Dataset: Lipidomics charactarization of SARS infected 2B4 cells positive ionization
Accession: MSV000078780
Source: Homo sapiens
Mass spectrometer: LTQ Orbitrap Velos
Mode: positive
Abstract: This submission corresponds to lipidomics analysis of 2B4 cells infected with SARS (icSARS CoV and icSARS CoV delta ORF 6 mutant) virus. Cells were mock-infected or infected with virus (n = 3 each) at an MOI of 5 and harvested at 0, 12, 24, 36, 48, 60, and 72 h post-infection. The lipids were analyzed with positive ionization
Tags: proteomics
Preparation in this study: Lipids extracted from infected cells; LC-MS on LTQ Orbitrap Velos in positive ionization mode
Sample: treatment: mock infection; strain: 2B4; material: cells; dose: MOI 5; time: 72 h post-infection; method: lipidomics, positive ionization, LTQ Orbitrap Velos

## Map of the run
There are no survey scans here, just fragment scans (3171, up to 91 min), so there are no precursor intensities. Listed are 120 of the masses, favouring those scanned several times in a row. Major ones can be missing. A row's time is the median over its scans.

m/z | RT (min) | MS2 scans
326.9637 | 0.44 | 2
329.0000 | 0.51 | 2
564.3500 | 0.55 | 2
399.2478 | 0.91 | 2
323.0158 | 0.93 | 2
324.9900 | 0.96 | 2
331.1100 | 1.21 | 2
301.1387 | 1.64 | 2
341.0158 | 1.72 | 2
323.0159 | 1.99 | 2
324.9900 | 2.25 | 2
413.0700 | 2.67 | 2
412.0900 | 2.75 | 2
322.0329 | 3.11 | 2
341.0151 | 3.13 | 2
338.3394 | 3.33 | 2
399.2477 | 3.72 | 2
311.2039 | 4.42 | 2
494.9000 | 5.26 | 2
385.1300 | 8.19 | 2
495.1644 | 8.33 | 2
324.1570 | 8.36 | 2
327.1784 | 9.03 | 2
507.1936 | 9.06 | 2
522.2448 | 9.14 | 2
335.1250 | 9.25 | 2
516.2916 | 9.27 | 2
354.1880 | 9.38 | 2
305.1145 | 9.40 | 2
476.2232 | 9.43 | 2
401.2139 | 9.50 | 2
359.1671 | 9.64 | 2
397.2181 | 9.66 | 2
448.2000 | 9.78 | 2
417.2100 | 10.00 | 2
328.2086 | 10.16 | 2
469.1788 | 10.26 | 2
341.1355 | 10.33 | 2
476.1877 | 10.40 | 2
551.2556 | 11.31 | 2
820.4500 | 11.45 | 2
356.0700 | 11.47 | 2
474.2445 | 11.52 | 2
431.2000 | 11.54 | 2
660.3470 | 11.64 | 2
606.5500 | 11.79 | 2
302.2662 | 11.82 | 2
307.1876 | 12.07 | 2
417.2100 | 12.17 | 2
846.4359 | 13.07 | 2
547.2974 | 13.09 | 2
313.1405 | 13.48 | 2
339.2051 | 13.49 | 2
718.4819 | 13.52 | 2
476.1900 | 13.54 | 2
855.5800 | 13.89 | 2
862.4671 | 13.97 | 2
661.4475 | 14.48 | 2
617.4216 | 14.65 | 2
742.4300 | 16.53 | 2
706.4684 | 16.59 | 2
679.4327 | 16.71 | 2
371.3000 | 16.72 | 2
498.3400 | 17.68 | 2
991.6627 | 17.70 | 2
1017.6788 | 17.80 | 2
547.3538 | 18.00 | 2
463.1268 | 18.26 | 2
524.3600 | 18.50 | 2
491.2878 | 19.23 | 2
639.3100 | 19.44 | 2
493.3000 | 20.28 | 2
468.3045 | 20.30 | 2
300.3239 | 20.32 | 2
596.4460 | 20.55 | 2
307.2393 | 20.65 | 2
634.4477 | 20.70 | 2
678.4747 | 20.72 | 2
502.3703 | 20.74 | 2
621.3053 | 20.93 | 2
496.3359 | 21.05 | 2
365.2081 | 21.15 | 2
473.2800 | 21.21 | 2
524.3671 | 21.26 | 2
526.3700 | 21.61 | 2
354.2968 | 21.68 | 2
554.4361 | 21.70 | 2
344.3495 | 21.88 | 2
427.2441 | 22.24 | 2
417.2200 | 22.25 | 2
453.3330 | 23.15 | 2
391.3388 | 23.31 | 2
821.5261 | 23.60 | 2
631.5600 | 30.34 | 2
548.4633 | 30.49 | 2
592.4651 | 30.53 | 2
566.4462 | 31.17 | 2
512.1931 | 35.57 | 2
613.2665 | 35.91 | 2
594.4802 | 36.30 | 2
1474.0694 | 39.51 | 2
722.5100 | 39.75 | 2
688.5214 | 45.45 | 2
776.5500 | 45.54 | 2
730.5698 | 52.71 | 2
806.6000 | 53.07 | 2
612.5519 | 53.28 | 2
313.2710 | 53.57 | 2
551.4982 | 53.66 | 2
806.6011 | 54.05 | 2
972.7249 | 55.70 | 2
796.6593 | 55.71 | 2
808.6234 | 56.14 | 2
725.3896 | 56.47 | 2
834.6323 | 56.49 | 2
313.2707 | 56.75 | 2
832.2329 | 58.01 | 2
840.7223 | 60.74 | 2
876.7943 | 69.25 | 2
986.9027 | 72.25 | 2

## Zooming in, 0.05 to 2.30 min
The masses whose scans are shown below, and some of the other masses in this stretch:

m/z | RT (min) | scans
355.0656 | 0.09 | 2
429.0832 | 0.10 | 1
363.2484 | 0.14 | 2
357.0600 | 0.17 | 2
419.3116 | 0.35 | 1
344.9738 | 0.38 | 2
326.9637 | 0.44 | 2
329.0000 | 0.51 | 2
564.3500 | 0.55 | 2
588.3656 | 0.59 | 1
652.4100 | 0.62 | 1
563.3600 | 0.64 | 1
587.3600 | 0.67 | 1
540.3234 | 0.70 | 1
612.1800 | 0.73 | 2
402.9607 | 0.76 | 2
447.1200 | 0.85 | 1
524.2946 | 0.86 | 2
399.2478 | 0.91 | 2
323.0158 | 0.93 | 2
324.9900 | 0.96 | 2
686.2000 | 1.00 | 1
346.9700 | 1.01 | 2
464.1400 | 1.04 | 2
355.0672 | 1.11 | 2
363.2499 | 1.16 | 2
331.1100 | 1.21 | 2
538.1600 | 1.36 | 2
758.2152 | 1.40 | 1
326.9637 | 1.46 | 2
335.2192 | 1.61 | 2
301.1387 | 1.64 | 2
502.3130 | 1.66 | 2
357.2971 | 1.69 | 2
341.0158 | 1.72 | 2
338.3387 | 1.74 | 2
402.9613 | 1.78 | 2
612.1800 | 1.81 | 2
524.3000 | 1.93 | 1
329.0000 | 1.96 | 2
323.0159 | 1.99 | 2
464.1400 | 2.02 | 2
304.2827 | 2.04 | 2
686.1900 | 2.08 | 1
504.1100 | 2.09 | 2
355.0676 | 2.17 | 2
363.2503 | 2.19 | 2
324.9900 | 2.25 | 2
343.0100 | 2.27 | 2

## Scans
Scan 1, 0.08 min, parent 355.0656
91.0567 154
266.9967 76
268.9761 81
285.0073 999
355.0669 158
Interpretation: Likely siloxane background ion.

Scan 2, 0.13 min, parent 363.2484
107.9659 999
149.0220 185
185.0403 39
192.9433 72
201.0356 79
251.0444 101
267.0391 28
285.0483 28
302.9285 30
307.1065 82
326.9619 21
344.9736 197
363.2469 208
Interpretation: Best ion formula, uncertain: C22H35O4+. A better scan would help confirm this.

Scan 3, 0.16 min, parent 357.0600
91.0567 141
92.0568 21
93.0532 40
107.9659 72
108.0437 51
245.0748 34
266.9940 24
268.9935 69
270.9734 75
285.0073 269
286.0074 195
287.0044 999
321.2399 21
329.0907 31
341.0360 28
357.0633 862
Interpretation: Likely inorganic or metal-containing ion. A better scan would help confirm this.

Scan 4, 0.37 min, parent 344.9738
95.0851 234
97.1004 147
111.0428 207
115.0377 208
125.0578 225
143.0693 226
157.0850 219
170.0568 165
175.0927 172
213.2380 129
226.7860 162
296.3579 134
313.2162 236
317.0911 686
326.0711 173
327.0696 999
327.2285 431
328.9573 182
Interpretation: Low-mass fragments fit 143.0693 C7H11O3+, 115.0377 C5H7O3+, 97.1004 C7H13+, 95.0851 C7H11+.

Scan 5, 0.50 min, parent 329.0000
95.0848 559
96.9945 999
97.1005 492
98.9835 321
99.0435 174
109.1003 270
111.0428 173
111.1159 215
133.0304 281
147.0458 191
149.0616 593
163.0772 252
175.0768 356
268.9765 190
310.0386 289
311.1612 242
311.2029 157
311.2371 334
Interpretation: Low-mass fragments fit 111.1159 C8H15+, 109.1003 C8H13+, 99.0435 C5H7O2+, 97.1005 C7H13+, 95.0848 C7H11+.

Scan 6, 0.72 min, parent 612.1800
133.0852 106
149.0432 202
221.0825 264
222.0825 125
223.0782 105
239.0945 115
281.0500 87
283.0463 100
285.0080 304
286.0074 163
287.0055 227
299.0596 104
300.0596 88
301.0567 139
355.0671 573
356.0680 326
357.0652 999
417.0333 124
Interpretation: Likely siloxane background ion. A better scan would help confirm this.

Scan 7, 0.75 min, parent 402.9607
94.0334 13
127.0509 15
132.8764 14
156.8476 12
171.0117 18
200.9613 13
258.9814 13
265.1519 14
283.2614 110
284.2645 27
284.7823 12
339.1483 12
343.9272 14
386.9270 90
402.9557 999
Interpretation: Likely inorganic or metal-containing ion. A better scan would help confirm this.

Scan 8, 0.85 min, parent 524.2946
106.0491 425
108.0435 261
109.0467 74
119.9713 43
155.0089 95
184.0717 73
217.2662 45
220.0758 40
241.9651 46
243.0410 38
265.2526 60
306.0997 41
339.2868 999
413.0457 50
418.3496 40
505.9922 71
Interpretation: Lipid LPS 18:1 (C24H46NO9P, [M+H]+); chains and positions are not fixed.
Peaks: m/z 339.2868 C21H39O3+; m/z 184.0717 C5H15NO4P+; m/z 155.0089 C3H8O5P+; m/z 108.0435 C6H6NO+; m/z 106.0491 C3H8NO3+

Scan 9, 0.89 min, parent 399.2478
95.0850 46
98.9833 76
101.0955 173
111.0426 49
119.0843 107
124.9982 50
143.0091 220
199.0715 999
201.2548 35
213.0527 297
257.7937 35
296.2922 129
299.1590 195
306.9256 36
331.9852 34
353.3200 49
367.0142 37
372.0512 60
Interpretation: [M+H]+ of C18H39O7P; best candidate, uncertain: Tri(butoxyethyl)phosphate, CCCCOCCOP(=O)(OCCOCCCC)OCCOCCCC. Likely class: Organic phosphoric acids and derivatives.
Peaks: m/z 299.1590 C12H28O6P+; m/z 199.0715 C6H16O5P+; m/z 143.0091 C2H8O5P+; m/z 124.9982 C2H6O4P+; m/z 119.0843 C9H11+; m/z 111.0426 C6H7O2+; m/z 101.0955 C6H13O+; m/z 98.9833 H4O4P+; m/z 95.0850 C7H11+
Structure candidates for C18H39O7P [M+H]+, most likely first: Tri(butoxyethyl)phosphate, CCCCOCCOP(=O)(OCCOCCCC)OCCOCCCC, p=61%; tris[1-(2-methylpropoxy)ethyl] phosphate, CC(C)COC(C)OP(=O)(OC(C)OCC(C)C)OC(C)OCC(C)C, p=5%; tris[2-(2-methylpropoxy)ethyl] phosphate, CC(C)COCCOP(=O)(OCCOCC(C)C)OCCOCC(C)C, p=3%; not listed, p=31%

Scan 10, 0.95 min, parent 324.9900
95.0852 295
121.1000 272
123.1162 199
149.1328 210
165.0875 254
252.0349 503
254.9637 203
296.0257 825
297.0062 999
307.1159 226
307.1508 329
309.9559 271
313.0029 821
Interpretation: Low-mass fragments fit 123.1162 C9H15+, 121.1000 C9H13+, 95.0852 C7H11+.

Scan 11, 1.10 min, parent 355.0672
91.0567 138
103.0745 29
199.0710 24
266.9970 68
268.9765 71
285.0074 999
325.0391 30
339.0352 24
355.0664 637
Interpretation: Likely siloxane background ion.

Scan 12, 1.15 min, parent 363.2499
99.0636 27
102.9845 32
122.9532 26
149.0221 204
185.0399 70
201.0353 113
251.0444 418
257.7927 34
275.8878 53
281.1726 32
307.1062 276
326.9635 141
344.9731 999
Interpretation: Best ion formula, uncertain: C22H35O4+. Some main peaks are unassigned, so the spectrum may be mixed.

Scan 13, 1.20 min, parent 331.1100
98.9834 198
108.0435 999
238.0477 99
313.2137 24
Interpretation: Low-mass fragments fit 108.0435 C6H6NO+.

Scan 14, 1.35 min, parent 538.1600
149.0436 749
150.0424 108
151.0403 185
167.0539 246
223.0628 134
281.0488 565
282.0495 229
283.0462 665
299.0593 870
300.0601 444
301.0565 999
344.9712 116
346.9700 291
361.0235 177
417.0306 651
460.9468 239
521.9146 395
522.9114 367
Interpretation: Low-mass fragments fit 149.0436 C5H9O5+.

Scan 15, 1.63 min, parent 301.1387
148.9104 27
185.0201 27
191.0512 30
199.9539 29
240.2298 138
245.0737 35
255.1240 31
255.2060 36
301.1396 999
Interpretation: Best ion formula, uncertain: C16H22NaO4+.

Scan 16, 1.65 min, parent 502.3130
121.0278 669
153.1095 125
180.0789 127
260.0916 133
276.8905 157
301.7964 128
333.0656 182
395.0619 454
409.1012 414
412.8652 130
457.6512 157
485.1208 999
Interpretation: Best ion formula, uncertain: C29H44NO6+. A better scan would help confirm this. Some main peaks are unassigned, so the spectrum may be mixed.

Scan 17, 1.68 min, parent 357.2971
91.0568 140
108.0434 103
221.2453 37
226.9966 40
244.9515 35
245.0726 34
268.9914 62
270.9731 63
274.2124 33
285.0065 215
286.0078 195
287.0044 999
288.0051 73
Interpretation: Best ion formula, uncertain: C21H41O4+. Some main peaks are unassigned, so the spectrum may be mixed.

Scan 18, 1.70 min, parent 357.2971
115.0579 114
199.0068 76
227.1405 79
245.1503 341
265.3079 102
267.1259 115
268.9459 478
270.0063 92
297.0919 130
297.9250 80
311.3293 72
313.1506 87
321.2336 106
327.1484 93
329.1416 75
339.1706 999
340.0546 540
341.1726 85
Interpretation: Best ion formula, uncertain: C21H41O4+. A better scan would help confirm this. Some main peaks are unassigned, so the spectrum may be mixed.

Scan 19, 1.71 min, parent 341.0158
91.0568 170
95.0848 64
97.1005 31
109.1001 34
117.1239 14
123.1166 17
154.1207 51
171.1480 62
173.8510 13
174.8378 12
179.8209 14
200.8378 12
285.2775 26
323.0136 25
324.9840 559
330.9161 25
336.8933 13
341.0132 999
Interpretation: Low-mass fragments fit 109.1001 C8H13+, 97.1005 C7H13+, 95.0848 C7H11+.

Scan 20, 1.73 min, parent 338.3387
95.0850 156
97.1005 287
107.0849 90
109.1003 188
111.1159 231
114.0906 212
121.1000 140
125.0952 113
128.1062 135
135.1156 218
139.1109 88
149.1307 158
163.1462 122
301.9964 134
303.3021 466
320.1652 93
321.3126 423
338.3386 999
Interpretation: Ion C22H44NO+, likely [M+H]+ of C22H43NO; structure open. Likely class: Fatty Acyls.
Peaks: m/z 338.3386 C22H44NO+ (precursor); m/z 321.3126 C22H41O+ (NH3 lost); m/z 303.3021 C22H39+ (H2O + NH3 lost); m/z 163.1462 C12H19+; m/z 149.1307 C11H17+; m/z 139.1109 C9H15O+; m/z 135.1156 C10H15+; m/z 128.1062 C7H14NO+; m/z 125.0952 C8H13O+; m/z 121.1000 C9H13+; m/z 114.0906 C6H12NO+; m/z 111.1159 C8H15+; m/z 109.1003 C8H13+; m/z 107.0849 C8H11+; m/z 97.1005 C7H13+; m/z 95.0850 C7H11+

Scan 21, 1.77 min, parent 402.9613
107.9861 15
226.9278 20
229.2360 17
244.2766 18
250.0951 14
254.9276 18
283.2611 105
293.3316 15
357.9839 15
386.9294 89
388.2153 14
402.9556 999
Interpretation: Likely inorganic or metal-containing ion. A better scan would help confirm this.

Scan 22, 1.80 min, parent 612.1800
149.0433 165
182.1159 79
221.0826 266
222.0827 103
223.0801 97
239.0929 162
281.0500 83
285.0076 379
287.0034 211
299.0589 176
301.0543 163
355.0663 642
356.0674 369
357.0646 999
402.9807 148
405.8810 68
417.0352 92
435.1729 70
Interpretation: Likely siloxane background ion. A better scan would help confirm this.

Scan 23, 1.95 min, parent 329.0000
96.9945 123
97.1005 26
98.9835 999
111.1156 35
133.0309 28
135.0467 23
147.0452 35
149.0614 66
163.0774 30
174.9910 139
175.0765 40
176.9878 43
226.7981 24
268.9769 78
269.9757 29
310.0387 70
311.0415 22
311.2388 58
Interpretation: Tentatively sultiame, NS(=O)(=O)c1ccc(N2CCCCS2(=O)=O)cc1 or a related isomer (C10H14N2O4S2, [M+K]+).
Peaks: m/z 176.9878 C6H6KN2S+; m/z 149.0614 C6H13O2S+; m/z 98.9835 C2H4KO2+; m/z 96.9945 CH5O3S+
Structure candidates for C10H14N2O4S2 [M+K]+, most likely first: sultiame, NS(=O)(=O)c1ccc(N2CCCCS2(=O)=O)cc1, p=43%; not listed, p=57%

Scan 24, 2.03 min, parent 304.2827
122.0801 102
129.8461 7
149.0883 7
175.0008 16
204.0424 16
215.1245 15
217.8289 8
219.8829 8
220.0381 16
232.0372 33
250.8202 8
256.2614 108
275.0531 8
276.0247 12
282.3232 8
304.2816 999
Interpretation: Best ion formula, uncertain: C17H38NO3+. A better scan would help confirm this.
Peaks: m/z 304.2816 C17H38NO3+ (precursor); m/z 256.2614 C16H34NO+ (CH4O2 lost); m/z 122.0801 C4H12NO3+
Structure candidates for C17H37NO3 [M+H]+, most likely first: N,N-bis(2-hydroxyethyl)tridecan-1-amine oxide, CCCCCCCCCCCCC[N+]([O-])(CCO)CCO, p=48%; not listed, p=52%

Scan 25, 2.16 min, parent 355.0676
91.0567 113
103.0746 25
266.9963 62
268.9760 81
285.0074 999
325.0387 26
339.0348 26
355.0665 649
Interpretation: Likely siloxane background ion.

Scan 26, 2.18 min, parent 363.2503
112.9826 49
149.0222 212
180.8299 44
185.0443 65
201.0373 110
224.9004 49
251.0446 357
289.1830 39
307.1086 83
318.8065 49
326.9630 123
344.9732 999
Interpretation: Best ion formula, uncertain: C22H35O4+. Some main peaks are unassigned, so the spectrum may be mixed.

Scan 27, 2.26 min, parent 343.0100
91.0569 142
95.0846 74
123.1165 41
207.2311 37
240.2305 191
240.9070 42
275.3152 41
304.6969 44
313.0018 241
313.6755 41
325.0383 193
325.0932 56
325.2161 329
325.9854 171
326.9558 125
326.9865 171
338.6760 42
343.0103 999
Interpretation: Low-mass fragments fit 123.1165 C9H15+, 95.0846 C7H11+.

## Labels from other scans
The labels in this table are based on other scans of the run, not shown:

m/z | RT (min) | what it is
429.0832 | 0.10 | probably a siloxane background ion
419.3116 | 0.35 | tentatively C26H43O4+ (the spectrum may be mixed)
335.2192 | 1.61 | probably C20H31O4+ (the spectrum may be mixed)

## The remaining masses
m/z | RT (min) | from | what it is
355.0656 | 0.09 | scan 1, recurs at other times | probably a siloxane background ion (perhaps background, or a peak's tail)
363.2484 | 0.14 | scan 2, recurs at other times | tentatively C22H35O4+ (perhaps background, or a peak's tail)
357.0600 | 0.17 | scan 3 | probably an inorganic or metal-containing ion
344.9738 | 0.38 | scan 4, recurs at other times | unlabelled (perhaps background, or a peak's tail)
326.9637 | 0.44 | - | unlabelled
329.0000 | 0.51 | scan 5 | unlabelled
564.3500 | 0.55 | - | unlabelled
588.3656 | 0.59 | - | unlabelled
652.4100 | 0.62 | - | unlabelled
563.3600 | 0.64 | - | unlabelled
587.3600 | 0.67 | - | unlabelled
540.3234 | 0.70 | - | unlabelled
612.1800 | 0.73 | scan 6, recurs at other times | probably a siloxane background ion (perhaps background, or a peak's tail)
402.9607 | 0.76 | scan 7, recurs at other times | probably an inorganic or metal-containing ion (perhaps background, or a peak's tail)
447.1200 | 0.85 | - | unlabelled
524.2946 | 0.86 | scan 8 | LPS 18:1, C24H46NO9P [M+H]+
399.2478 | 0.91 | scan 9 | tentatively Tri(butoxyethyl)phosphate, C18H39O7P [M+H]+, usually a lab contaminant
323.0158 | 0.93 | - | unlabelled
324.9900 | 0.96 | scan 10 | unlabelled
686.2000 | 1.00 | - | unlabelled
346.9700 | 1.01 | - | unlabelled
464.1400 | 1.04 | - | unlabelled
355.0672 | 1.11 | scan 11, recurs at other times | probably a siloxane background ion (perhaps background, or a peak's tail)
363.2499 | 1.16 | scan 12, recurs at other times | tentatively C22H35O4+ (the spectrum may be mixed) (perhaps background, or a peak's tail)
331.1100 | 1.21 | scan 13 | unlabelled
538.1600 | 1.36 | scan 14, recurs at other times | unlabelled (perhaps background, or a peak's tail)
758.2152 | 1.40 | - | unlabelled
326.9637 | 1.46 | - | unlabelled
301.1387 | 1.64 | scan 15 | tentatively C16H22NaO4+
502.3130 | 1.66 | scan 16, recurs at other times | tentatively C29H44NO6+ (the spectrum may be mixed) (perhaps background, or a peak's tail)
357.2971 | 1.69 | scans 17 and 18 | tentatively C21H41O4+ (the spectrum may be mixed)
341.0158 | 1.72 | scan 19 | unlabelled
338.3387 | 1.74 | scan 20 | probably C22H43NO [M+H]+
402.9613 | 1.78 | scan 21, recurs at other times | probably an inorganic or metal-containing ion (perhaps background, or a peak's tail)
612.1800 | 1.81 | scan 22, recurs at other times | probably a siloxane background ion (perhaps background, or a peak's tail)
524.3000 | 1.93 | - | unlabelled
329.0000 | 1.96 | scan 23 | tentatively sultiame or an isomer, C10H14N2O4S2 [M+K]+
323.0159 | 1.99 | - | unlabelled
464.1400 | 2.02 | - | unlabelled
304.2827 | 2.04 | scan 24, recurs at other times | tentatively C17H38NO3+ (perhaps background, or a peak's tail)
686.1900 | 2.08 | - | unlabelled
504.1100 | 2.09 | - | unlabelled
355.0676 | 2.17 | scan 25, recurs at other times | probably a siloxane background ion (perhaps background, or a peak's tail)
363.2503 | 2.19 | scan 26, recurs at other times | tentatively C22H35O4+ (the spectrum may be mixed) (perhaps background, or a peak's tail)
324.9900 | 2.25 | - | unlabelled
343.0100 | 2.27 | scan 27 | unlabelled